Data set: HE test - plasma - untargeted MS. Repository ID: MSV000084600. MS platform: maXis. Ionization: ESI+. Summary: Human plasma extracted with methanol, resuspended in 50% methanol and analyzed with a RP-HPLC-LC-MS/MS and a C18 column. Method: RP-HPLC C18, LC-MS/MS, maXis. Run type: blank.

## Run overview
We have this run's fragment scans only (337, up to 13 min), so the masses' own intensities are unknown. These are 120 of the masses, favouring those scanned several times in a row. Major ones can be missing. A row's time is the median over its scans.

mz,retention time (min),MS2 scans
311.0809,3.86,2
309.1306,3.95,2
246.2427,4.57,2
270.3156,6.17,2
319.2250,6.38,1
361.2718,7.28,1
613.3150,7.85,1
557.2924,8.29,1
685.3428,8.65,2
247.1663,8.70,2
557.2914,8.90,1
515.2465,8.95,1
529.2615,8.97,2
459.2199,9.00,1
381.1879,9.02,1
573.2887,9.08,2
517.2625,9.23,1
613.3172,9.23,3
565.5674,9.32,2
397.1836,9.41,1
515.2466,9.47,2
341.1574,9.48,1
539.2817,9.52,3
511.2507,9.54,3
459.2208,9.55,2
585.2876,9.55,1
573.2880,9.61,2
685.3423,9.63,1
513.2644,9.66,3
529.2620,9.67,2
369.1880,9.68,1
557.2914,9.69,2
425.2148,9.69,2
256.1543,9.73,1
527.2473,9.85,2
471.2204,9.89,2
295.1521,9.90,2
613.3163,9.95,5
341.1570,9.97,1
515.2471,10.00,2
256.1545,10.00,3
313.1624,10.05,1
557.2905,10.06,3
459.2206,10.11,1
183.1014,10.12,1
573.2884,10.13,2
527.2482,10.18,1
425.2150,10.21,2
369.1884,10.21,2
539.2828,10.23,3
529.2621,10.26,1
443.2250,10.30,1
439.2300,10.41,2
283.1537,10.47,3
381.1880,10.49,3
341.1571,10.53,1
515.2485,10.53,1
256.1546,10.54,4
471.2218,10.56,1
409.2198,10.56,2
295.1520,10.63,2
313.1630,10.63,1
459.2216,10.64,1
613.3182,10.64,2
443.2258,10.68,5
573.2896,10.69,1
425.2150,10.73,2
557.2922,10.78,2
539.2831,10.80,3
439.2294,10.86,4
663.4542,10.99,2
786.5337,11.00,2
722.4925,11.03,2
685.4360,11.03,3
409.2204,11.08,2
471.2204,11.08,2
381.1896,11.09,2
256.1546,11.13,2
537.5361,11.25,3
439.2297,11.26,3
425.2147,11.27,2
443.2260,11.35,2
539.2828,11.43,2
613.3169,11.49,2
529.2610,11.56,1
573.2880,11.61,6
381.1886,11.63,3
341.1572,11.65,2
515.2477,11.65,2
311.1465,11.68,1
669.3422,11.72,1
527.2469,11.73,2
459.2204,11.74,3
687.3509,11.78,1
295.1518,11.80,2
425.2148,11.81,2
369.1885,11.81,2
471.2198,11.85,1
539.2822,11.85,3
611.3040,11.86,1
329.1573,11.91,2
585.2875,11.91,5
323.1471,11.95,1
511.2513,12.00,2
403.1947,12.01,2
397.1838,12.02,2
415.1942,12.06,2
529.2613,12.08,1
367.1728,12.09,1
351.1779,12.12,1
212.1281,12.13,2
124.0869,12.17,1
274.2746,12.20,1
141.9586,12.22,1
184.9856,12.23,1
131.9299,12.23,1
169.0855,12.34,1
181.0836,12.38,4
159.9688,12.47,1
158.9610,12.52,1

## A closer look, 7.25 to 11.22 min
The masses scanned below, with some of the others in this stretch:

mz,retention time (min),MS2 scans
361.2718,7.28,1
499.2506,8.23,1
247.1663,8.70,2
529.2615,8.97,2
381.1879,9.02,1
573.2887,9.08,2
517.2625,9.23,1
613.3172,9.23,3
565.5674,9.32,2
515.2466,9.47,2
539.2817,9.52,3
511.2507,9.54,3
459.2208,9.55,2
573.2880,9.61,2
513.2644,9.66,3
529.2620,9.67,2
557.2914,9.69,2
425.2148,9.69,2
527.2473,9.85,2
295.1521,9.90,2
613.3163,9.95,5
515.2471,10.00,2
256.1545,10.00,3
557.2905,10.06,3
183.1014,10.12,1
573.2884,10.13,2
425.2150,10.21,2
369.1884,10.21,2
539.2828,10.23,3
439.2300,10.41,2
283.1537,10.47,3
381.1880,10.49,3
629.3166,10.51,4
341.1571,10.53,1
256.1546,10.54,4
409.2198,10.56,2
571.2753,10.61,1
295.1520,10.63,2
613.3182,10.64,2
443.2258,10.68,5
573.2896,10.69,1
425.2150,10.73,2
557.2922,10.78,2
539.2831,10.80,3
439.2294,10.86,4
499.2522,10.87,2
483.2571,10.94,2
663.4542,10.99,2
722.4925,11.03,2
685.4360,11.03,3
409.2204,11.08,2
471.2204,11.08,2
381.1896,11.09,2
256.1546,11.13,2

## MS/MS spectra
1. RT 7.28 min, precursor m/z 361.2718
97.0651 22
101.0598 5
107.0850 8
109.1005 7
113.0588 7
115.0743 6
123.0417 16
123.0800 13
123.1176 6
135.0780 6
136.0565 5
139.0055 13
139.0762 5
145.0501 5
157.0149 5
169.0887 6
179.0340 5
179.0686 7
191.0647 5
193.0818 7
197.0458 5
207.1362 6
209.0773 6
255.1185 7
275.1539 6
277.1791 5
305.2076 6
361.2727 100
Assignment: Small ions: 107.0850 C8H11+, 101.0598 C5H9O2+, 97.0651 C6H9O+. No confident formula. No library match.

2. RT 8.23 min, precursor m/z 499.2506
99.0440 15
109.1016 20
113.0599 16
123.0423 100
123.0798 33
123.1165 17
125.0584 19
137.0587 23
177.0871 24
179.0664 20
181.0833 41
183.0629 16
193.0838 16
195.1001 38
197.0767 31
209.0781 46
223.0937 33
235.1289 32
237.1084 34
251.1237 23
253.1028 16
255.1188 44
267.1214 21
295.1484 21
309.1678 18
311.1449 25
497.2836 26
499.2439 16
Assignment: Small ions: 123.1165 C9H15+, 113.0599 C6H9O2+, 109.1016 C8H13+, 99.0440 C5H7O2+. No confident formula. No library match.

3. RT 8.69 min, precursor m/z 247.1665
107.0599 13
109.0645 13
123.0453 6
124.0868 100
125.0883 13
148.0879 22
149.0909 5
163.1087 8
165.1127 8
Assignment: Best ion formula, uncertain: C12H19N6+. The call may need more than this one scan.
Peaks:
- 107.0599 = C6H7N2+
- 165.1127 = C8H13N4+ loss of C4H6N2

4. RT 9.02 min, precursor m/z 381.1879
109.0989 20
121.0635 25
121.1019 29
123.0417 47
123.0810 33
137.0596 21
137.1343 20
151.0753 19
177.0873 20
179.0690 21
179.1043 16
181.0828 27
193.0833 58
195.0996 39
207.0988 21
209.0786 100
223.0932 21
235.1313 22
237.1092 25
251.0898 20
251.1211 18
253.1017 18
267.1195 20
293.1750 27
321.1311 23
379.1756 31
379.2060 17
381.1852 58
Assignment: No confident formula. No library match.

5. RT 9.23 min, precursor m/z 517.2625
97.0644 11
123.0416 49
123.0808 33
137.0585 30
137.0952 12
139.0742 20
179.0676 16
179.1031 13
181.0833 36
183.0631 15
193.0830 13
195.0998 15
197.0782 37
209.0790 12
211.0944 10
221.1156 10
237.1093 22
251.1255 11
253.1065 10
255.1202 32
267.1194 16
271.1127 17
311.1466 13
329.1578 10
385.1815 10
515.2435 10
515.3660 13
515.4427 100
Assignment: Small ions: 97.0644 C6H9O+. No confident formula. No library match.

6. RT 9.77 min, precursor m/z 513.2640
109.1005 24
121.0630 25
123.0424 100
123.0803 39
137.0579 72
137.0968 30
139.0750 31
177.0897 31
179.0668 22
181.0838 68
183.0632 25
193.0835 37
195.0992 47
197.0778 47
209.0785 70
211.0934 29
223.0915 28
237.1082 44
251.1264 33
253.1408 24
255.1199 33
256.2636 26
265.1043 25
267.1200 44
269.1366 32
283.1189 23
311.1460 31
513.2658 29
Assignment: No confident formula. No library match.

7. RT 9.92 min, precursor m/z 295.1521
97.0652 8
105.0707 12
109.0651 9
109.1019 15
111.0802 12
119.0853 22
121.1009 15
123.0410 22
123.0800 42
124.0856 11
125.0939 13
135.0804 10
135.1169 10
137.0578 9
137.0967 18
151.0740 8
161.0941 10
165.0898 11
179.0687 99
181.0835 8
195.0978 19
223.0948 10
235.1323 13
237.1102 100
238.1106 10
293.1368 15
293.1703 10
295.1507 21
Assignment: Small ions: 135.1169 C10H15+, 135.0804 C9H11O+, 121.1009 C9H13+, 119.0853 C9H11+, 111.0802 C7H11O+, 109.0651 C7H9O+, 97.0652 C6H9O+. No confident formula. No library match.

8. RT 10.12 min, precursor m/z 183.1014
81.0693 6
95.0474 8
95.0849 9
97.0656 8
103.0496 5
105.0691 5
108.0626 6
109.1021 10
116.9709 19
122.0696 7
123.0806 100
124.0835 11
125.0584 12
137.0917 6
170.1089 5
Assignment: Best ion formula, uncertain: C10H15O3+. The call may need more than this one scan.
Peaks:
- 81.0693 = C6H9+
- 95.0849 = C7H11+ loss of C3H4O3
- 97.0656 = C6H9O+ loss of C4H6O2
- 105.0691 = C8H9+ loss of C2H6O3
- 109.1021 = C8H13+ loss of C2H2O3

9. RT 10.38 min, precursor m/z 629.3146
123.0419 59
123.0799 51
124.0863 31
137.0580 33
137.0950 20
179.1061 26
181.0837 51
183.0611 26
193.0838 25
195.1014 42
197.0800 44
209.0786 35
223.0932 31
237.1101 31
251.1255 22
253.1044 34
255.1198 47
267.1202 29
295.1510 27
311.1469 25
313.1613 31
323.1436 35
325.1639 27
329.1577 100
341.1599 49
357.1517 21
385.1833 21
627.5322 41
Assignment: Tentative formulas, best first: C29H50NaO13+ 0.24. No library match.

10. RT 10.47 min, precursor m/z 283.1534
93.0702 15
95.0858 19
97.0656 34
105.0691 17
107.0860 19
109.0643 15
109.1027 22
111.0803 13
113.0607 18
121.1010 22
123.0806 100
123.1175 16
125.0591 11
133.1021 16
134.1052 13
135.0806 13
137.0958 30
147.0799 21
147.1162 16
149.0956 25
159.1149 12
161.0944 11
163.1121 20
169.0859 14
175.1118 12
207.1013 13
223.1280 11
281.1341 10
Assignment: Likely artemisinin, CC1CCC2C(C)C(=O)OC3OC4(C)CCC1C32OO4 (C15H22O5, [M+H]+).
Candidates for C15H22O5 [M+H]+, with the chance of each:
- artemisinin, CC1CCC2C(C)C(=O)OC3OC4(C)CCC1C32OO4 (0.71)
- CC1CCC2CC(=O)OC3(C)OC4(C)CCC1C23OO4 (0.05)
- CC1CCC23OOC(C)(O2)C2OC3(C1)C(C)C(=O)C2C (0.04)
- CC1COC2OC3(C)CCC4C(C)C(=O)CC1C24OO3 (0.03)
- something else (0.17)
Peaks:
- 93.0702 = C7H9+
- 95.0858 = C7H11+
- 97.0656 = C6H9O+
- 105.0691 = C8H9+
- 107.0860 = C8H11+
- 109.0643 = C7H9O+
- 111.0803 = C7H11O+
- 121.1010 = C9H13+
- 123.1175 = C9H15+
- 125.0591 = C7H9O2+
- 133.1021 = C10H13+
- 135.0806 = C9H11O+
- 147.0799 = C10H11O+
- 147.1162 = C11H15+
- 149.0956 = C10H13O+
- 163.1121 = C11H15O+
- 169.0859 = C9H13O3+
- 175.1118 = C12H15O+
- 207.1013 = C12H15O3+ loss of C3H8O2

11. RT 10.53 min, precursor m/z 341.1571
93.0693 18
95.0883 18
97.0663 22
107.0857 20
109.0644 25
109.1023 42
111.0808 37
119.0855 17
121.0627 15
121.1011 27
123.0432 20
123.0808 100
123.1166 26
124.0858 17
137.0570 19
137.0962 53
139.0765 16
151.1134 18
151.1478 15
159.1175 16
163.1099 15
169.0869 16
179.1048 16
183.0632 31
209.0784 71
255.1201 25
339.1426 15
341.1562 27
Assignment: Best ion formula, uncertain: C15H26NaO7+. The call may need more than this one scan.
Peaks:
- 93.0693 = C7H9+
- 107.0857 = C8H11+
- 109.0644 = C7H9O+
- 111.0808 = C7H11O+
- 119.0855 = C9H11+
- 121.1011 = C9H13+
- 123.1166 = C9H15+
- 151.1478 = C11H19+
- 159.1175 = C12H15+
- 163.1099 = C9H16NaO+
- 169.0869 = C9H13O3+
- 341.1562 = C15H26NaO7+ (precursor)

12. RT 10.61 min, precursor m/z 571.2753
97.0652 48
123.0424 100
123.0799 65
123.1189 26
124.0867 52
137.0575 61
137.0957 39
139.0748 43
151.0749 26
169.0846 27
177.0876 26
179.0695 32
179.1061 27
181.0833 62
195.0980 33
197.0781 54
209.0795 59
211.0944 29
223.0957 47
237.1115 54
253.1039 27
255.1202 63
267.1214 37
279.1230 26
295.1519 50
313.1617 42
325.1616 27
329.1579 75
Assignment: Small ions: 97.0652 C6H9O+. No confident formula. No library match.

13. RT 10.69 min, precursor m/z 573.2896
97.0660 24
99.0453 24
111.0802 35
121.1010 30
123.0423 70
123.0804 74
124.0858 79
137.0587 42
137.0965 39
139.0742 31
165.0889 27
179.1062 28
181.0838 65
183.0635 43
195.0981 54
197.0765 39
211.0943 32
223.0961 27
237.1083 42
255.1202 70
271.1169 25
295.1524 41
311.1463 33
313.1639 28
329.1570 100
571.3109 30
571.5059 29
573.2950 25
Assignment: Small ions: 121.1010 C9H13+, 111.0802 C7H11O+. No confident formula. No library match.

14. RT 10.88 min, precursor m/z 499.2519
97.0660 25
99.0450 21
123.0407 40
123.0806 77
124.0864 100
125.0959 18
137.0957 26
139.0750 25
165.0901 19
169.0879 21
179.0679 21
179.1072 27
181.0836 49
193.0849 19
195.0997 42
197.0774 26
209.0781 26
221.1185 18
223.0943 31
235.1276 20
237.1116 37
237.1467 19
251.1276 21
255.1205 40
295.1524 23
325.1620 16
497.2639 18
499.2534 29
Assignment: Best ion formula, uncertain: C23H40NaO10+.
Peaks:
- 99.0450 = C5H7O2+
- 125.0959 = C8H13O+
- 165.0901 = C10H13O2+
- 237.1467 = C12H22NaO3+
- 325.1620 = C15H26NaO6+
- 499.2534 = C23H40NaO10+ (precursor)

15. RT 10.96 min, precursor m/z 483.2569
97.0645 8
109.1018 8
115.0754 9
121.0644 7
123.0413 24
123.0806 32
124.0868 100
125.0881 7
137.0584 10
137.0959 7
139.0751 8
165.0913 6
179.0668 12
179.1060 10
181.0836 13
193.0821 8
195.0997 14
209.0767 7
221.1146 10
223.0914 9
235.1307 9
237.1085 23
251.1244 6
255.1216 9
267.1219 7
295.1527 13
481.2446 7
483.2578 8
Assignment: Small ions: 165.0913 C10H13O2+, 115.0754 C6H11O2+, 97.0645 C6H9O+. No confident formula. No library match.

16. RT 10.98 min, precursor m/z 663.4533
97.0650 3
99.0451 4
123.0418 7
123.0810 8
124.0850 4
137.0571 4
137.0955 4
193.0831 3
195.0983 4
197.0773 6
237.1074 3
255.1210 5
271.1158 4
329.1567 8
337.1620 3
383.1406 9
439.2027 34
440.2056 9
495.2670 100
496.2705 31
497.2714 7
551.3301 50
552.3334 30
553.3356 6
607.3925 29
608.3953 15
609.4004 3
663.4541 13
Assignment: Likely Tris(2,4-di-tert-butylphenyl)phosphate, CC(C)(C)c1ccc(OP(=O)(Oc2ccc(C(C)(C)C)cc2C(C)(C)C)Oc2ccc(C(C)(C)C)cc2C(C)(C)C)c(C(C)(C)C)c1 (C42H63O4P, [M+H]+). Likely class: Organic phosphoric acids and derivatives.
Candidates for C42H63O4P [M+H]+, with the chance of each:
- Tris(2,4-di-tert-butylphenyl)phosphate, CC(C)(C)c1ccc(OP(=O)(Oc2ccc(C(C)(C)C)cc2C(C)(C)C)Oc2ccc(C(C)(C)C)cc2C(C)(C)C)c(C(C)(C)C)c1 (0.82)
- something else (0.18)
Peaks:
- 383.1406 = C22H24O4P+
- 439.2027 = C26H32O4P+
- 495.2670 = C30H40O4P+
- 551.3301 = C34H48O4P+
- 607.3925 = C38H56O4P+ loss of C4H8
- 663.4541 = C42H64O4P+ (precursor)

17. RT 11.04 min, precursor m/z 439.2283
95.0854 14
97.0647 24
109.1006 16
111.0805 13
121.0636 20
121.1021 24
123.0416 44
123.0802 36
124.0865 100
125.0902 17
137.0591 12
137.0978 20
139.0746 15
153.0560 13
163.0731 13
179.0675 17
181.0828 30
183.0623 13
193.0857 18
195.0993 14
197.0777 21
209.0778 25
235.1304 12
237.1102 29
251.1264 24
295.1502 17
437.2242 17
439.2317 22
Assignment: Small ions: 111.0805 C7H11O+, 109.1006 C8H13+, 97.0647 C6H9O+, 95.0854 C7H11+. No confident formula. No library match.

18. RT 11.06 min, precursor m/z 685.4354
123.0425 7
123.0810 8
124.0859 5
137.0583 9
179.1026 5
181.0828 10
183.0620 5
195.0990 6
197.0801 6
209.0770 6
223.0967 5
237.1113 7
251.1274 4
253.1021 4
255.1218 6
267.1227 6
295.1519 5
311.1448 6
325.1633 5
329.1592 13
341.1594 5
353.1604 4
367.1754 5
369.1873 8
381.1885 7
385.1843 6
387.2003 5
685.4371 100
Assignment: Comes out with scan 16, and together they fit one molecule, C42H63O4P, as [M+H]+ there and [M+Na]+ here. So this ion is probably C42H63NaO4P+.

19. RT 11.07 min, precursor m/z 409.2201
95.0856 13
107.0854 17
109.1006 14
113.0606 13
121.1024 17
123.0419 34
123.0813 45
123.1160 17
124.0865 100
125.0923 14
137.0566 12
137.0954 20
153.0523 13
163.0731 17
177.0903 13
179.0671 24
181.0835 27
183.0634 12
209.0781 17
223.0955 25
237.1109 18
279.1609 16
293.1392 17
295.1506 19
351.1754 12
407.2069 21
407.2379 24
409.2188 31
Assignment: Best ion formula, uncertain: C20H34NaO7+. The call may need more than this one scan.
Peaks:
- 95.0856 = C7H11+
- 107.0854 = C8H11+
- 109.1006 = C8H13+
- 113.0606 = C6H9O2+
- 123.1160 = C9H15+
- 153.0523 = C6H10NaO3+
- 409.2188 = C20H34NaO7+ (precursor)

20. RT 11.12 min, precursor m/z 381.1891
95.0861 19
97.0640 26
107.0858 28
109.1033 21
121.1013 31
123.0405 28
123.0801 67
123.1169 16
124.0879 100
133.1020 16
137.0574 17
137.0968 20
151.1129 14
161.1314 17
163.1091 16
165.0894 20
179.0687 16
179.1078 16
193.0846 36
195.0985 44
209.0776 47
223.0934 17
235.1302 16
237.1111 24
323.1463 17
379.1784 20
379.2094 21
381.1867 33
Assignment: Small ions: 123.1169 C9H15+, 121.1013 C9H13+, 107.0858 C8H11+. No confident formula. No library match.

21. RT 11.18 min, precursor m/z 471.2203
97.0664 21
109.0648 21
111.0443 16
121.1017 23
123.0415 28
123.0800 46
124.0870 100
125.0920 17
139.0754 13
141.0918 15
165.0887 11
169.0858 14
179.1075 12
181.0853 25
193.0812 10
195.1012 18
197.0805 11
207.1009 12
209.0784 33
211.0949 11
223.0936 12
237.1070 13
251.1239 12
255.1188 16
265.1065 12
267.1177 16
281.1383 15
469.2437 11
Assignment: Small ions: 121.1017 C9H13+, 111.0443 C6H7O2+, 109.0648 C7H9O+. No confident formula. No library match.

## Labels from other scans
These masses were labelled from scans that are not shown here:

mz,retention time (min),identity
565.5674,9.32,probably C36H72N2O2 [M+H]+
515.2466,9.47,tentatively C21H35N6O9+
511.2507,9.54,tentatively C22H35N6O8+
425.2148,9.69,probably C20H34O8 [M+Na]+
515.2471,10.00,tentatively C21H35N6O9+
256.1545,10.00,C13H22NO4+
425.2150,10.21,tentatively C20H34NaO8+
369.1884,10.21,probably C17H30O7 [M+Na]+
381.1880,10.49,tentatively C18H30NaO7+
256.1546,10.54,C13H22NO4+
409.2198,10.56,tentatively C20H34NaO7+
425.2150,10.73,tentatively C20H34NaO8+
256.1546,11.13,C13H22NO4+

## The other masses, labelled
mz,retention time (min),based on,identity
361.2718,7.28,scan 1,unassigned
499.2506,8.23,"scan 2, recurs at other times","unassigned (perhaps background, or a peak's tail)"
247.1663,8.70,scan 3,tentatively C12H19N6+
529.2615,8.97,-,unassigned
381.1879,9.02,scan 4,unassigned
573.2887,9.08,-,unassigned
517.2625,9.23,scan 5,unassigned
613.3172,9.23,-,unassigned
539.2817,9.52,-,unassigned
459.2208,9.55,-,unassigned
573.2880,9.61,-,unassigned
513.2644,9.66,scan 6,unassigned
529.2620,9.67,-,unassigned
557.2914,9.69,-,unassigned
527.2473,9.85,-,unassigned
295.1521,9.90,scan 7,unassigned
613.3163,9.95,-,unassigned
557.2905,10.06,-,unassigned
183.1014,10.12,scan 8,tentatively C10H15O3+
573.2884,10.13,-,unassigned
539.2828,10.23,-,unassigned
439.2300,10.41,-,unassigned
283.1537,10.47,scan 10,"likely artemisinin, C15H22O5 [M+H]+"
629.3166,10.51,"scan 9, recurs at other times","unassigned (perhaps background, or a peak's tail)"
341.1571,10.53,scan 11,tentatively C15H26NaO7+
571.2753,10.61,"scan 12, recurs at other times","unassigned (perhaps background, or a peak's tail)"
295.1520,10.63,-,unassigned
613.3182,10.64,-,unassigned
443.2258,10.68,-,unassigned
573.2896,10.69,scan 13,unassigned
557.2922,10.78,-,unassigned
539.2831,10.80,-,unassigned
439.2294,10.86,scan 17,unassigned
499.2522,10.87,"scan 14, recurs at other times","tentatively C23H40NaO10+ (perhaps background, or a peak's tail)"
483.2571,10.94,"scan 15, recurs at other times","unassigned (perhaps background, or a peak's tail)"
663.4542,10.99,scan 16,"likely Tris(2,4-di-tert-butylphenyl)phosphate, C42H63O4P [M+H]+, usually a lab contaminant"
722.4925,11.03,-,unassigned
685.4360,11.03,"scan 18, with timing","probably [M+Na]+ of the molecule that gives 663.4542 (likely Tris(2,4-di-tert-butylphenyl)phosphate), usually a lab contaminant"
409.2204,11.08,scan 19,tentatively C20H34NaO7+
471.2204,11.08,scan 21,unassigned
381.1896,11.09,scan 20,unassigned

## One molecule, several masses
- At 10.99 min, 2 masses probably come from one molecule, likely Tris(2,4-di-tert-butylphenyl)phosphate (C42H63O4P), usually a lab contaminant: 663.4542 [M+H]+ and 685.4360 [M+Na]+.